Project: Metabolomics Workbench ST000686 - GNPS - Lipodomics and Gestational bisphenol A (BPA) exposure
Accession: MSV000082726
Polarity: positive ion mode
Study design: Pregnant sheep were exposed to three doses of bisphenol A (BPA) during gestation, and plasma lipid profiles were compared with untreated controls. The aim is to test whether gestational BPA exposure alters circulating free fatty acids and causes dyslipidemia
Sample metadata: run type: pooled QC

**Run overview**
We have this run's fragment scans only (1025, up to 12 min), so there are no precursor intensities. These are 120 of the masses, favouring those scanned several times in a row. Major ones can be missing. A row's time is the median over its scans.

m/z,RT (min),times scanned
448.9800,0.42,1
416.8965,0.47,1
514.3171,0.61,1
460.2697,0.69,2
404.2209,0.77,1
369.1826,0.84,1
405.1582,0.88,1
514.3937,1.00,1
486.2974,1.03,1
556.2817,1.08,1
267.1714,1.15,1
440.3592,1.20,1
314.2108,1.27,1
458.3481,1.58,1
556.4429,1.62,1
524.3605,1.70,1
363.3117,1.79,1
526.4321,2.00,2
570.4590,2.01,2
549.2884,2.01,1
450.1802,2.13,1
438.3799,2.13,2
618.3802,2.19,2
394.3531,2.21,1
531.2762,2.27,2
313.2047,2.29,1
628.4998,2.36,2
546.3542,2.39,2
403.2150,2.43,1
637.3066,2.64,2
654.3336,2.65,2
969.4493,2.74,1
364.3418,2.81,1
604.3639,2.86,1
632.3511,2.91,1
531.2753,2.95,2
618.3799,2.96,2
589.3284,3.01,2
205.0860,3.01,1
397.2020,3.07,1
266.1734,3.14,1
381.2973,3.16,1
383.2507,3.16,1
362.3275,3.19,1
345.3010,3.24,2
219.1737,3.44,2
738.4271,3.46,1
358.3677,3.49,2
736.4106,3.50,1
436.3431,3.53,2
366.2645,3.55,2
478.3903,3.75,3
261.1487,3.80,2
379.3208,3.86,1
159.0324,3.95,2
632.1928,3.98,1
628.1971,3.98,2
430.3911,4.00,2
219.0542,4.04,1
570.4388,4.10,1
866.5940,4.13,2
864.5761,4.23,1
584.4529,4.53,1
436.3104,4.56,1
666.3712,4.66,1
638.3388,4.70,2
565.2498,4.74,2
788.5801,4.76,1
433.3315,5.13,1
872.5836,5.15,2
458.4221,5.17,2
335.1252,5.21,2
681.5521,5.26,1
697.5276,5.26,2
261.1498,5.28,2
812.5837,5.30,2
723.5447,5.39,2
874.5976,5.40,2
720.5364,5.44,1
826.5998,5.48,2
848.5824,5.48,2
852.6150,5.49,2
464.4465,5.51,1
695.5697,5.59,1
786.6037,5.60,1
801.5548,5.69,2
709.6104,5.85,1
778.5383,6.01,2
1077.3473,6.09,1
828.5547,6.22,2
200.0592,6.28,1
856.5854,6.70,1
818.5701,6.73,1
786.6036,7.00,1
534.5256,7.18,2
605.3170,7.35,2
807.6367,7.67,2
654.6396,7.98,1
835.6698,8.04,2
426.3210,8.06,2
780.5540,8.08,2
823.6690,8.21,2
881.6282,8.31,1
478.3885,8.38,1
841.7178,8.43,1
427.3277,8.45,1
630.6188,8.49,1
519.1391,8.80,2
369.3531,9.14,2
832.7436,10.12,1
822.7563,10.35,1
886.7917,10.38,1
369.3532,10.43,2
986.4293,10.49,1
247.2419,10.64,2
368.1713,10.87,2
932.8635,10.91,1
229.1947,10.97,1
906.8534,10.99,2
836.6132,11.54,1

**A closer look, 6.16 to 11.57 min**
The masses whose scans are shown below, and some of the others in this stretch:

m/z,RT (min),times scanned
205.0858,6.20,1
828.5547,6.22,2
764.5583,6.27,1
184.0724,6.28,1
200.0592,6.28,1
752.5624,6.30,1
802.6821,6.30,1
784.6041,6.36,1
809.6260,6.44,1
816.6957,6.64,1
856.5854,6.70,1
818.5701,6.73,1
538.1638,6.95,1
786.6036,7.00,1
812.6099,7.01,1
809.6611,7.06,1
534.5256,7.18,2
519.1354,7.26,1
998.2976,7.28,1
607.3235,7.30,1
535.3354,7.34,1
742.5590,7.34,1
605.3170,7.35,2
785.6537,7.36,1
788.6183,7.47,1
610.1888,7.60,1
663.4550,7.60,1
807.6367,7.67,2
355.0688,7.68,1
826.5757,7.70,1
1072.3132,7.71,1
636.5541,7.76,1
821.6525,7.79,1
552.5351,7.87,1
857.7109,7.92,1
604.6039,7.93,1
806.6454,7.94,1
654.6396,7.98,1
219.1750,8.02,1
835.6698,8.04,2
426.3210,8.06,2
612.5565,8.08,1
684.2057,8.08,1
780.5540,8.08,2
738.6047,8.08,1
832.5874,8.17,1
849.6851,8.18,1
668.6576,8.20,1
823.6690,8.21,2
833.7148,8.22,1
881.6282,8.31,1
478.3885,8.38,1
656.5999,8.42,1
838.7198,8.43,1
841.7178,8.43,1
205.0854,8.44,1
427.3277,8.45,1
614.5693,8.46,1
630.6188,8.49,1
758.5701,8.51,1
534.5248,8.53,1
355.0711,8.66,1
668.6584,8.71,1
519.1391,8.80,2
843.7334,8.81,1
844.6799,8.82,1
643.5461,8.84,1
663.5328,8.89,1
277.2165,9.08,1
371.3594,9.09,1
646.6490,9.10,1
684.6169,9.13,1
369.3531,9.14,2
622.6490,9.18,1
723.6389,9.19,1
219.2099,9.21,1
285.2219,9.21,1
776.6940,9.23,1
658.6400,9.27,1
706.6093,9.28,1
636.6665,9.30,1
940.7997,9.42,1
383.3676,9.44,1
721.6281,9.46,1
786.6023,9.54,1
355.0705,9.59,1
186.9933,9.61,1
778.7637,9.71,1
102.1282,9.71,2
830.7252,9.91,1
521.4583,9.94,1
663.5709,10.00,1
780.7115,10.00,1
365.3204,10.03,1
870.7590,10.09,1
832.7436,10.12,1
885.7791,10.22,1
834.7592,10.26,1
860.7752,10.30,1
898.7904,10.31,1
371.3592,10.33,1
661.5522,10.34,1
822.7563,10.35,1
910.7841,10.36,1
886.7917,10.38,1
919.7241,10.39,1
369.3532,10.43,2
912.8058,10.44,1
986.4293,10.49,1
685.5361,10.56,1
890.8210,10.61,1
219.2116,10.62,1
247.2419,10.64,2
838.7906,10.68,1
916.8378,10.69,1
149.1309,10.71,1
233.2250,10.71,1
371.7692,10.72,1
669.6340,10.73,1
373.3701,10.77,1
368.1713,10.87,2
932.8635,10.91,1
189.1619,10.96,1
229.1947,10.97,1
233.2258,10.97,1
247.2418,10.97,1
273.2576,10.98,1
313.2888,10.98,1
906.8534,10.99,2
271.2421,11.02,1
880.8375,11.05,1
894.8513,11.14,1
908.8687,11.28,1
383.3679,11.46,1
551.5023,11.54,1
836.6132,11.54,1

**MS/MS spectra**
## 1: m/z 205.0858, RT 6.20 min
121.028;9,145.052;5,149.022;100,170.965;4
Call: Likely Monobutyl phthalate, CCCCOC(=O)c1ccccc1C(=O)O or a close isomer (C12H14O4, [M+H-H2O]+). Confidence 0.81. Class: Benzene and substituted derivatives.
Structure candidates for C12H14O4 [M+H-H2O]+, most likely first:
- Monobutyl phthalate, CCCCOC(=O)c1ccccc1C(=O)O, p=39%
- other, p=61%
Peaks:
- 121.028: C7H5O2+ (loss of C5H8O)
- 149.022: C8H5O3+ (loss of C4H8)

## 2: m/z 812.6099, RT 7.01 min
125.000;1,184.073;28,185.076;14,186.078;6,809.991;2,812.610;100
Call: Likely the lipid PC 38:4 (C46H84NO8P, [M+H]+). The selected precursor is its M+2 isotope peak. Confidence 0.81.

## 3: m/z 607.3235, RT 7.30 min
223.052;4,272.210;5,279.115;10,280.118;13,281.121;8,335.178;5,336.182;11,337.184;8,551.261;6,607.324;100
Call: Tentative composition C33H51O6P2+. The selected precursor is its M+2 isotope peak. Confidence 0.85.

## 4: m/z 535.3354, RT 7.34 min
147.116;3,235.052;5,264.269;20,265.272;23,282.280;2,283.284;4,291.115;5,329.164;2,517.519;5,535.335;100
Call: Tentative composition C34H48O3P+.

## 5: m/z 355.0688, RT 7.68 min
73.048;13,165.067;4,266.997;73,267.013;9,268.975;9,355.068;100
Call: Reads as siloxane background ion. Confidence 0.95.

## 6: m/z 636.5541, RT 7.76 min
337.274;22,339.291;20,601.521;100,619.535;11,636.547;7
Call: [M+NH4]+ of DG 18:1_18:2, C39H70O5 (rule-based lipid annotation). Double-bond positions are not determined.
Peaks:
- 337.274: C21H37O3+
- 601.521: C39H69O4+ (loss of H2O + NH3)

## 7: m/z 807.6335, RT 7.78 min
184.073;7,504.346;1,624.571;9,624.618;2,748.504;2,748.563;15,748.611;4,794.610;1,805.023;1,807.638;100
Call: [M+Na]+ of SM 40:2;O2, C45H89N2O6P. Confidence 0.94.
Peaks:
- 504.346: C26H51NO6P+
- 748.563: C42H80NNaO6P+ (loss of C3H9N)
- 807.638: C45H89N2NaO6P+ precursor

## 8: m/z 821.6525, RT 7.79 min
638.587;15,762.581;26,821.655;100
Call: Likely formula C46H91N2O6P ([M+Na]+, ion C46H91N2NaO6P+). Confidence 0.99. Class: Sphingolipids.
Peaks:
- 762.581: C43H82NNaO6P+ (loss of C3H9N)
- 821.655: C46H91N2NaO6P+ precursor

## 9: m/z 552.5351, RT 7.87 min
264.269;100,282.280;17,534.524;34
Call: Lipid: Cer 18:1;O2/17:0 (C35H69NO3, [M+H]+).
Peaks:
- 264.269: C18H34N+
- 282.280: C18H36NO+
- 534.524: C35H68NO2+ (loss of H2O)

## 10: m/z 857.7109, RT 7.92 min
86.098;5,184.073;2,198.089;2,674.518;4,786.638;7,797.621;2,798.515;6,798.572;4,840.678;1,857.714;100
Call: Losses from the precursor: NH3 to 840.678. Small ions: 86.098 C5H12N+.

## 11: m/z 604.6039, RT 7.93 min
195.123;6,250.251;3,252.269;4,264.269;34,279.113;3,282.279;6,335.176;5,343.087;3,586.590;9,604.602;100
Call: The ion is C40H78NO2+. Confidence 1.00. Class: Sphingolipids.
Peaks:
- 250.251: C17H32N+
- 252.269: C17H34N+
- 264.269: C18H34N+
- 282.279: C18H36NO+
- 586.590: C40H76NO+ (loss of H2O)
- 604.602: C40H78NO2+ precursor

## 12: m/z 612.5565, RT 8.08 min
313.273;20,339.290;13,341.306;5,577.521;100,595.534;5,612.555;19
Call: Likely formula C37H70O5 ([M+NH4]+, ion C37H74NO5+). Confidence 0.97. Class: Glycerolipids.
Peaks:
- 313.273: C19H37O3+
- 339.290: C21H39O3+
- 341.306: C21H41O3+
- 577.521: C37H69O4+ (loss of H2O + NH3)
- 612.555: C37H74NO5+ precursor

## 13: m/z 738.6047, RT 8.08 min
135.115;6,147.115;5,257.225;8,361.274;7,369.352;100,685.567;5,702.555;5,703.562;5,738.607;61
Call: Tentative composition C47H80NO5+. Confidence 0.83.
Peaks:
- 135.115: C10H15+
- 147.115: C11H15+
- 257.225: C19H29+
- 361.274: C23H37O3+
- 369.352: C27H45+
- 703.562: C47H75O4+ (loss of H2O + NH3)
- 738.607: C47H80NO5+ precursor

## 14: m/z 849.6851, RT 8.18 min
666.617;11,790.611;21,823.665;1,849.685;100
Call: [M+Na]+ of SM 43:2;O2, C48H95N2O6P. Confidence 0.99.
Peaks:
- 790.611: C45H86NNaO6P+ (loss of C3H9N)
- 849.685: C48H95N2NaO6P+ precursor

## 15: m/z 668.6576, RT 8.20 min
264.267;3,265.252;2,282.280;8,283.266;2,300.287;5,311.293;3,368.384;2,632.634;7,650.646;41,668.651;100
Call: Likely formula C42H85NO4 ([M+H]+, ion C42H86NO4+). Confidence 0.97. Class: Sphingolipids.
Peaks:
- 264.267: C18H34N+
- 265.252: C18H33O+
- 282.280: C18H36NO+
- 300.287: C18H38NO2+
- 311.293: C20H39O2+
- 632.634: C42H82NO2+ (loss of 2 H2O)
- 650.646: C42H84NO3+ (loss of H2O)
- 668.651: C42H86NO4+ precursor

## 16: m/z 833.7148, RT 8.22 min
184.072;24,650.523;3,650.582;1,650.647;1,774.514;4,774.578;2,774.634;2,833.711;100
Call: Likely formula C47H97N2O7P ([M+H]+, ion C47H98N2O7P+). Confidence 0.91.
Peaks:
- 184.072: C5H15NO4P+
- 650.582: C37H81NO5P+ (loss of C10H17NO2)
- 650.647: C42H84NO3+ (loss of C5H14NO4P)
- 774.634: C44H89NO7P+ (loss of C3H9N)
- 833.711: C47H98N2O7P+ precursor

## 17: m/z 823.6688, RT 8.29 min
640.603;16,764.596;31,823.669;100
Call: [M+Na]+ of SM 41:1;O2, C46H93N2O6P. Confidence 0.95.
Peaks:
- 764.596: C43H84NNaO6P+ (loss of C3H9N)
- 823.669: C46H93N2NaO6P+ precursor

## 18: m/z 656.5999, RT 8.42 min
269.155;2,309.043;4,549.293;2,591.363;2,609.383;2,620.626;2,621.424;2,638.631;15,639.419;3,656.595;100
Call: The ion is C41H79NNaO3+. Another ion of the same compound would help confirm this.

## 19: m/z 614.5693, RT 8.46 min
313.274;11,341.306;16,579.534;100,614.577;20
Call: Level 3: C37H72O5 | [M+NH4]+ | DG 16:0_18:0 or isomer. The spectrum gives chain length, not branching or attachment site. Compound class: diacylglycerol.
Peaks:
- 313.274: C19H37O3+
- 341.306: C21H41O3+
- 579.534: C37H71O4+ (loss of H2O + NH3)
- 614.577: C37H76NO5+ precursor

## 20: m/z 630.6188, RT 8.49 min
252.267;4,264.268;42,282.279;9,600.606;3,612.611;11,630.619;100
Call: Lipid: Cer 18:1;O2/24:1 (C42H81NO3, [M+H-H2O]+). Double-bond positions are not determined.
Peaks:
- 252.267: C17H34N+
- 264.268: C18H34N+
- 282.279: C18H36NO+
- 600.606: C41H78NO+ (loss of CH2O)
- 612.611: C42H78NO+ (loss of H2O)
- 630.619: C42H80NO2+ precursor

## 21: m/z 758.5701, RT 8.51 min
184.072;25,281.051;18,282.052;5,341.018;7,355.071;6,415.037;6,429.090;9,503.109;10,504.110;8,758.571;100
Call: Level 3: PC 34:2 | C42H80NO8P | [M+H]+. Only the total of carbons and double bonds is known.
Peaks:
- 184.072: C5H15NO4P+
- 282.052: C12H13NO5P+
- 758.571: C42H81NO8P+ precursor

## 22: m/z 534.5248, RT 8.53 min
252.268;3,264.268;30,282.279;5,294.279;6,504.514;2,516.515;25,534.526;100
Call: Cer 18:1;O2/17:0, C35H69NO3, [M+H-H2O]+; ceramide by its class-specific fragments. Double-bond positions are not determined.
Peaks:
- 252.268: C17H34N+
- 264.268: C18H34N+
- 282.279: C18H36NO+
- 294.279: C19H36NO+
- 504.514: C34H66NO+ (loss of CH2O)
- 516.515: C35H66NO+ (loss of H2O)
- 534.526: C35H68NO2+ precursor

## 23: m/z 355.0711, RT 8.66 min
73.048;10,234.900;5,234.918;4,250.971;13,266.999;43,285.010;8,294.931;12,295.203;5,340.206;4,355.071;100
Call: Reads as siloxane background ion. This scan alone may not settle the call. Confidence 0.93.

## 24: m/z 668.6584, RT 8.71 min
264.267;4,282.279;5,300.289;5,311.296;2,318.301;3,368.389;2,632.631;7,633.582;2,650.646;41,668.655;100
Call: Likely formula C42H85NO4 ([M+H]+, ion C42H86NO4+). Confidence 0.97.
Peaks:
- 264.267: C18H34N+
- 282.279: C18H36NO+
- 300.289: C18H38NO2+
- 311.296: C20H39O2+
- 318.301: C18H40NO3+
- 368.389: C24H50NO+
- 632.631: C42H82NO2+ (loss of 2 H2O)
- 650.646: C42H84NO3+ (loss of H2O)
- 668.655: C42H86NO4+ precursor

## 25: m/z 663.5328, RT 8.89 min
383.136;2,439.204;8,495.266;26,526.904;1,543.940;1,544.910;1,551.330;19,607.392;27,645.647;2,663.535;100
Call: The ion is C39H76KO5+. Another ion of the same compound would help confirm this.

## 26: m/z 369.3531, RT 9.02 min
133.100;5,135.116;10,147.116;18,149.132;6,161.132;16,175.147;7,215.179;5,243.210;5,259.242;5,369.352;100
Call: The ion is C27H45+. Confidence 1.00. Class: Steroids and steroid derivatives.
Peaks:
- 133.100: C10H13+
- 135.116: C10H15+
- 147.116: C11H15+
- 149.132: C11H17+
- 161.132: C12H17+
- 175.147: C13H19+ (loss of C14H26)
- 215.179: C16H23+ (loss of C11H22)
- 243.210: C18H27+ (loss of C9H18)
- 259.242: C19H31+ (loss of C8H14)
- 369.352: C27H45+ precursor

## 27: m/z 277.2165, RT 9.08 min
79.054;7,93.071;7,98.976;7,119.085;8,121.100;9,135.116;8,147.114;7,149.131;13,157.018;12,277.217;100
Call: The ion is C18H29O2+. Confidence 1.00.
Peaks:
- 79.054: C6H7+ (loss of C12H22O2)
- 93.071: C7H9+ (loss of C11H20O2)
- 119.085: C9H11+ (loss of C9H18O2)
- 121.100: C9H13+ (loss of C9H16O2)
- 135.116: C10H15+ (loss of C8H14O2)
- 149.131: C11H17+ (loss of C7H12O2)
- 277.217: C18H29O2+ precursor

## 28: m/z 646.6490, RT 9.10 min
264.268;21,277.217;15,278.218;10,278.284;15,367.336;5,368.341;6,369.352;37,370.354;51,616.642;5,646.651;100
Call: Cer 43:1;O2, C43H85NO3, [M+H-H2O]+; ceramide by its class-specific fragments.
Peaks:
- 264.268: C18H34N+
- 277.217: C18H29O2+
- 278.284: C19H36N+
- 616.642: C42H82NO+ (loss of CH2O)
- 646.651: C43H84NO2+ precursor

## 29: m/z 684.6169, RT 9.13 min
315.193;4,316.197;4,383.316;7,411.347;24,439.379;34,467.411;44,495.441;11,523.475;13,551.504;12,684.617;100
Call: triacylglycerol; TG 38:0; C41H78O6; [M+NH4]+. Sum composition; the individual chains are not resolved.
Peaks:
- 383.316: C23H43O4+
- 411.347: C25H47O4+
- 439.379: C27H51O4+
- 467.411: C29H55O4+
- 495.441: C31H59O4+ (loss of C10H23NO2)
- 523.475: C33H63O4+ (loss of C8H19NO2)
- 551.504: C35H67O4+ (loss of C6H15NO2)
- 684.617: C41H82NO6+ precursor

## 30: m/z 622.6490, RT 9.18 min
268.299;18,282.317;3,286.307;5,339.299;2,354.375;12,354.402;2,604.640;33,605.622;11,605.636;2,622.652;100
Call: Likely formula C41H83NO2 ([M+H]+, ion C41H84NO2+). Confidence 0.95.
Structure candidates for C41H83NO2 [M+H]+, most likely first:
- CCCCCCCCCCCCCCCCCCCCCCC(=O)NC(C)C(O)CCCCCCCCCCCCCCC (in silico), p=19%
- other, p=81%
Peaks:
- 268.299: C18H38N+
- 282.317: C19H40N+
- 354.375: C23H48NO+
- 604.640: C41H82NO+ (loss of H2O)
- 605.622: C41H81O2+ (loss of NH3)
- 622.652: C41H84NO2+ precursor

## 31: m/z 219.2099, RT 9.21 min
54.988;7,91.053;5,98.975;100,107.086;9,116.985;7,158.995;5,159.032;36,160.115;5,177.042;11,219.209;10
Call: Tentative composition C16H27+. The call may need more than this one scan. Some main peaks are unassigned, so the spectrum may be mixed.

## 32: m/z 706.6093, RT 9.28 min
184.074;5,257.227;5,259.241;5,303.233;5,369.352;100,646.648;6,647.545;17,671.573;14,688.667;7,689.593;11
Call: Likely the lipid CE 20:4;O (C47H76O3, [M+NH4]+). This scan alone may not settle the call. Confidence 0.81.
Peaks:
- 257.227: C19H29+
- 259.241: C19H31+
- 303.233: C20H31O2+
- 369.352: C27H45+
- 671.573: C47H75O2+ (loss of H2O + NH3)

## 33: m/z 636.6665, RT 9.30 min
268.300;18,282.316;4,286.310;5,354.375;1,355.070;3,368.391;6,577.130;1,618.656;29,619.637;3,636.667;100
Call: [M+H]+ of C42H85NO2; a weak lead is N-[(2S,3R)-3-hydroxyoctadecan-2-yl]tetracosanamide, CCCCCCCCCCCCCCCCCCCCCCCC(=O)NC(C)C(O)CCCCCCCCCCCCCCC or something close to it. Confidence 0.52.
Peaks:
- 268.300: C18H38N+
- 282.316: C19H40N+
- 286.310: C18H40NO+
- 354.375: C23H48NO+
- 368.391: C24H50NO+
- 618.656: C42H84NO+ (loss of H2O)
- 619.637: C42H83O2+ (loss of NH3)
- 636.667: C42H86NO2+ precursor

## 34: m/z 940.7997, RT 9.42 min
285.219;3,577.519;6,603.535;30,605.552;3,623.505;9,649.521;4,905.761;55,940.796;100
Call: Tentative composition C59H106NO7+.
Peaks:
- 285.219: C20H29O+
- 577.519: C37H69O4+
- 603.535: C39H71O4+
- 605.552: C39H73O4+
- 623.505: C41H67O4+
- 905.761: C59H101O6+ (loss of H2O + NH3)
- 940.796: C59H106NO7+ precursor

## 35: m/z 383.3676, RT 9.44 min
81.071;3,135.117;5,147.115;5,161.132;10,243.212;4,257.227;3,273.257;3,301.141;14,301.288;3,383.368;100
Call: The ion is C28H47+. Confidence 0.91. Class: Steroids and steroid derivatives.
Structure candidates, most likely first:
- Campesterol, CC(C)C(C)CCC(C)C1CCC2C3CC=C4CC(O)CCC4(C)C3CCC12C as [M+H-H2O]+, p=10%
- C=C1CCC2(C)C(=CCC3C2CCC2(C)C(C(C)CCCC(C)C)CCC32)C1 as [M+H]+, p=7%
- 6alpha-hydroxycampestanol, CC(C)C(C)CCC(C)C1CCC2C3CC(O)C4CC(O)CCC4(C)C3CCC12C as [M+H-2H2O]+, p=4%
- other, p=79%
Peaks:
- 135.117: C10H15+
- 147.115: C11H15+
- 161.132: C12H17+
- 243.212: C18H27+ (loss of C10H20)
- 257.227: C19H29+ (loss of C9H18)
- 273.257: C20H33+ (loss of C8H14)
- 301.288: C22H37+ (loss of C6H10)
- 383.368: C28H47+ precursor

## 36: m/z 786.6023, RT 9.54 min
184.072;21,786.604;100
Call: The ion is C44H85NO8P+. Confidence 0.92. Class: Glycerophospholipids. This scan alone may not settle the call.
Peaks:
- 184.072: C5H15NO4P+
- 786.604: C44H85NO8P+ precursor

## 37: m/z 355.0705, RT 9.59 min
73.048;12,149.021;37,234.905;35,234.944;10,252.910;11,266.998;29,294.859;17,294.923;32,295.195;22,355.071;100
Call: Reads as siloxane background ion. This scan alone may not settle the call. Confidence 0.93.

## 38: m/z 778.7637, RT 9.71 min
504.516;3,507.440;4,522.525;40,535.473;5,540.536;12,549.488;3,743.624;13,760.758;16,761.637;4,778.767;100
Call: Tentative composition C50H100NO4+. Confidence 0.67.
Structure candidates for C50H99NO4 [M+H]+, most likely first:
- CCCCCCCCCCCCCCCC(=O)NC(COC(=O)CCCCCCCCCCCCCCC)C(O)CCCCCCCCCCCCCCC (in silico), p=12%
- other, p=88%
Peaks:
- 504.516: C34H66NO+
- 522.525: C34H68NO2+
- 540.536: C34H70NO3+
- 760.758: C50H98NO3+ (loss of H2O)
- 778.767: C50H100NO4+ precursor

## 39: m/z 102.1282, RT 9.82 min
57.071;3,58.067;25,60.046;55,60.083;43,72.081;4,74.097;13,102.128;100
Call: Tentative composition C6H16N+. Some main peaks are unassigned, so the spectrum may be mixed.

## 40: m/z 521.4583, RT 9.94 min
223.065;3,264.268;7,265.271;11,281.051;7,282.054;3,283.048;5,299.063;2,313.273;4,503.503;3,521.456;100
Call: No annotation.

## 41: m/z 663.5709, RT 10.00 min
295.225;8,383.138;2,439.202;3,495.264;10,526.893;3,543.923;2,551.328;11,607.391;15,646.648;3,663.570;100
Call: The ion is C45H75O3+. This scan alone may not settle the call.

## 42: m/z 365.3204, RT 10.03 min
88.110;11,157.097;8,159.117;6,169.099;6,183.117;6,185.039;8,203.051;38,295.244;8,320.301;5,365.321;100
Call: Small ions: 159.117 C12H15+.

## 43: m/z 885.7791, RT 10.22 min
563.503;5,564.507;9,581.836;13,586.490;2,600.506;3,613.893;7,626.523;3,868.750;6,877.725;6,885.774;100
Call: Tentative composition C56H102NO6+. The selected precursor is its M+1 isotope peak. Confidence 0.71.

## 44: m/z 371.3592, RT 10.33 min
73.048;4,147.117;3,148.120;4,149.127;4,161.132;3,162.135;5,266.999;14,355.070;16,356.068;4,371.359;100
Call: Small ions: 161.132 C12H17+, 149.127 C6H17N2O2+, 147.117 C11H15+.

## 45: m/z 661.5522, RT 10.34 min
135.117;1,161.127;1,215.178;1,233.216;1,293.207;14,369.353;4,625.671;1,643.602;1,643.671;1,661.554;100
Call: Tentative composition C45H73O3+. Another ion of the same compound would help confirm this.

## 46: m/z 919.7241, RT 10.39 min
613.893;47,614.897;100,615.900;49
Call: Tentative composition C57H100KO6+. Another ion of the same compound would help confirm this. Some main peaks are unassigned, so the spectrum may be mixed.

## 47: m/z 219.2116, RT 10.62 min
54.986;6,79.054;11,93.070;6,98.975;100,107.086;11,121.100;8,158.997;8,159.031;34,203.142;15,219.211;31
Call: Tentative composition C16H27+. Some main peaks are unassigned, so the spectrum may be mixed.

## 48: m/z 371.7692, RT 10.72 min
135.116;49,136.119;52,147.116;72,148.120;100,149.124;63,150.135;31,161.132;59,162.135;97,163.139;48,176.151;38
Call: Unassigned.

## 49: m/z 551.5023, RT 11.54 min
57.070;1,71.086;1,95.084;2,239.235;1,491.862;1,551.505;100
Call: Tentative composition C35H67O4+. Confidence 0.80.
Peaks:
- 57.070: C4H9+
- 71.086: C5H11+
- 95.084: C7H11+
- 239.235: C16H31O+
- 551.505: C35H67O4+ precursor

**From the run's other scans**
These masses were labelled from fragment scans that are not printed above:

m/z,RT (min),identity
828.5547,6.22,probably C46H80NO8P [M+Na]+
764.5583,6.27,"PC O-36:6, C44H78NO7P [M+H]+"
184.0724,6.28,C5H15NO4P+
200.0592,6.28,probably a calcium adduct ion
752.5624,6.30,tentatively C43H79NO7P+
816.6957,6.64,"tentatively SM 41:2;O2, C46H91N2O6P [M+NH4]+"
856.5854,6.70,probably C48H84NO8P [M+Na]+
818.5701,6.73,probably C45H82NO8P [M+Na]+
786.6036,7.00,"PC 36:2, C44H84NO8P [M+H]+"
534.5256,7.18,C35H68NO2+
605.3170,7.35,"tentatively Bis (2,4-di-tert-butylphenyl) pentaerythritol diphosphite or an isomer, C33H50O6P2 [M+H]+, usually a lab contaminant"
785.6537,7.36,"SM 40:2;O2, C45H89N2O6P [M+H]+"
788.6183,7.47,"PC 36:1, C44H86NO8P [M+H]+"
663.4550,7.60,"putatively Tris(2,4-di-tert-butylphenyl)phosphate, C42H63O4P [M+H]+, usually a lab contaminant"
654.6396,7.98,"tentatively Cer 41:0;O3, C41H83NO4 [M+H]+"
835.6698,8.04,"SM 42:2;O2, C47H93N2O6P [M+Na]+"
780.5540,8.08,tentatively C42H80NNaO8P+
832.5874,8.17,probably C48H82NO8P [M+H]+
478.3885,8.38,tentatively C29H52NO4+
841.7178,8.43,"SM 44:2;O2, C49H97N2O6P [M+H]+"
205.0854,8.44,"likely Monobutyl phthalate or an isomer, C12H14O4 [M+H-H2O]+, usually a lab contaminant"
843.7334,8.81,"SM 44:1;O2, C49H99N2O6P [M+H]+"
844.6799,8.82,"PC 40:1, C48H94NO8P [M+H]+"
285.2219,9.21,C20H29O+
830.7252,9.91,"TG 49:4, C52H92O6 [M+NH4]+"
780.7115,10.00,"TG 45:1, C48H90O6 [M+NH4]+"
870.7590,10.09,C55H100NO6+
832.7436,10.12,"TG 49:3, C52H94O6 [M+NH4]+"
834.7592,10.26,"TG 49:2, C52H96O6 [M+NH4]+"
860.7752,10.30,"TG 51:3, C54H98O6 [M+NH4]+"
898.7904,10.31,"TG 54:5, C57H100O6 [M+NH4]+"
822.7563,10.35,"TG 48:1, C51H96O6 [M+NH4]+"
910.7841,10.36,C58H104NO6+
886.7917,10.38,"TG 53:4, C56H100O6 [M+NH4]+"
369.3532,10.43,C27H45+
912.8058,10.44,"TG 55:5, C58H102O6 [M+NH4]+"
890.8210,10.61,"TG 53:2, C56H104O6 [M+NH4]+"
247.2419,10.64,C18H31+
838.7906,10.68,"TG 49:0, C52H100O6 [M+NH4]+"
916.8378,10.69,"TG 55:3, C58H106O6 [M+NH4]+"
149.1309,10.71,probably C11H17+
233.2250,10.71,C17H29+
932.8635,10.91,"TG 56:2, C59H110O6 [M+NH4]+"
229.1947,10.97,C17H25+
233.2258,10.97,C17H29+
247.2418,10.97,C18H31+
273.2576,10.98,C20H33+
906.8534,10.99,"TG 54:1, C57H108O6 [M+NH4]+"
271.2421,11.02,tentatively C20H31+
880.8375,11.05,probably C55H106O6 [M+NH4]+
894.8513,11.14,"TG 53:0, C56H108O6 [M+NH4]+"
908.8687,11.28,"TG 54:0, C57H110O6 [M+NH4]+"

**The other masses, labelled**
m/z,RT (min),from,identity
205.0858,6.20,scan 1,"likely Monobutyl phthalate or an isomer, C12H14O4 [M+H-H2O]+, usually a lab contaminant"
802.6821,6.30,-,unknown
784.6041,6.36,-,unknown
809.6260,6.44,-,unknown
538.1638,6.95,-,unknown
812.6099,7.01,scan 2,perhaps an isotope peak of C46H85NO8P+
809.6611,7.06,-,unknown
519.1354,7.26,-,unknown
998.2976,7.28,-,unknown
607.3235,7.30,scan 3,perhaps an isotope peak of C33H51O6P2+
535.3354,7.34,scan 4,tentatively C34H48O3P+
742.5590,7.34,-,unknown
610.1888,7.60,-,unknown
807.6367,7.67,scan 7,"SM 40:2;O2, C45H89N2O6P [M+Na]+"
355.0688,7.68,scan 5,probably a siloxane background ion
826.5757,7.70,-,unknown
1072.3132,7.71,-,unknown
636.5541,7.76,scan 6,"DG 18:1_18:2, C39H70O5 [M+NH4]+"
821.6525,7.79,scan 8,probably C46H91N2O6P [M+Na]+
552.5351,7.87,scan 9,"Cer 18:1;O2/17:0, C35H69NO3 [M+H]+"
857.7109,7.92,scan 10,unknown
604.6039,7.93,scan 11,C40H78NO2+
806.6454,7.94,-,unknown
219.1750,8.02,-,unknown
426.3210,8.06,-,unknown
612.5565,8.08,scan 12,probably C37H70O5 [M+NH4]+
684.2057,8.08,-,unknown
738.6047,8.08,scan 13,tentatively C47H80NO5+
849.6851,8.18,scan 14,"SM 43:2;O2, C48H95N2O6P [M+Na]+"
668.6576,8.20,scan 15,probably C42H85NO4 [M+H]+
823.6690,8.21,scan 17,"SM 41:1;O2, C46H93N2O6P [M+Na]+"
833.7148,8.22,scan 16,probably C47H97N2O7P [M+H]+
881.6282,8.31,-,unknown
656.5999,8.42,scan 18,probably C41H79NNaO3+
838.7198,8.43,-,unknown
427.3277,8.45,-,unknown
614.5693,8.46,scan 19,"tentatively DG 16:0_18:0 or an isomer, C37H72O5 [M+NH4]+"
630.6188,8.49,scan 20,"Cer 18:1;O2/24:1, C42H81NO3 [M+H-H2O]+"
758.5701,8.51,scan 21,"PC 34:2, C42H80NO8P [M+H]+"
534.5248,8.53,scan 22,"Cer 18:1;O2/17:0, C35H69NO3 [M+H-H2O]+"
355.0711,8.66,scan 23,probably a siloxane background ion
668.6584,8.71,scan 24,probably C42H85NO4 [M+H]+
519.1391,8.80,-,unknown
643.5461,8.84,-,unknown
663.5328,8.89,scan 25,probably C39H76KO5+
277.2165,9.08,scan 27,C18H29O2+
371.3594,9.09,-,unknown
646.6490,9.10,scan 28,"Cer 43:1;O2, C43H85NO3 [M+H-H2O]+"
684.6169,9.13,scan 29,"TG 38:0, C41H78O6 [M+NH4]+"
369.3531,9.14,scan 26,C27H45+
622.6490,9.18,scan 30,probably C41H83NO2 [M+H]+
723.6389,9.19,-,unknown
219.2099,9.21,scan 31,tentatively C16H27+ (the spectrum may be mixed)
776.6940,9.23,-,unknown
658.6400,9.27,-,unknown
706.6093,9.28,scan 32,"likely CE 20:4;O, C47H76O3 [M+NH4]+"
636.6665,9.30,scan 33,"tentatively N-[(2S,3R)-3-hydroxyoctadecan-2-yl]tetracosanamide or an isomer, C42H85NO2 [M+H]+"
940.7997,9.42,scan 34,tentatively C59H106NO7+
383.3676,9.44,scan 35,C28H47+
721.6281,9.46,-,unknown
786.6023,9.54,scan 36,probably C44H85NO8P+
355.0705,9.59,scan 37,probably a siloxane background ion
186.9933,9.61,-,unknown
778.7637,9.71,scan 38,tentatively C50H100NO4+
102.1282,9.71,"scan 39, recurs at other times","tentatively C6H16N+ (the spectrum may be mixed) (perhaps background, or a peak's tail)"
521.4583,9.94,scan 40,unknown
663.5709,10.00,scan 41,probably C45H75O3+
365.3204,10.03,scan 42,unknown
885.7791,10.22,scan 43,perhaps an isotope peak of C56H102NO6+
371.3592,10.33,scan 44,unknown
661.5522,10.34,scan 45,tentatively C45H73O3+
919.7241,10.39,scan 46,tentatively C57H100KO6+ (the spectrum may be mixed)
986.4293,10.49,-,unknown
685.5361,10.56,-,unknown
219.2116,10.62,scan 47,tentatively C16H27+ (the spectrum may be mixed)
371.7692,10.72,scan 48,unknown
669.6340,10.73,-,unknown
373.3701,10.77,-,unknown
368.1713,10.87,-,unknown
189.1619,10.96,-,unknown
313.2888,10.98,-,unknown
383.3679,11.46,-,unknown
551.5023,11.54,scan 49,tentatively C35H67O4+
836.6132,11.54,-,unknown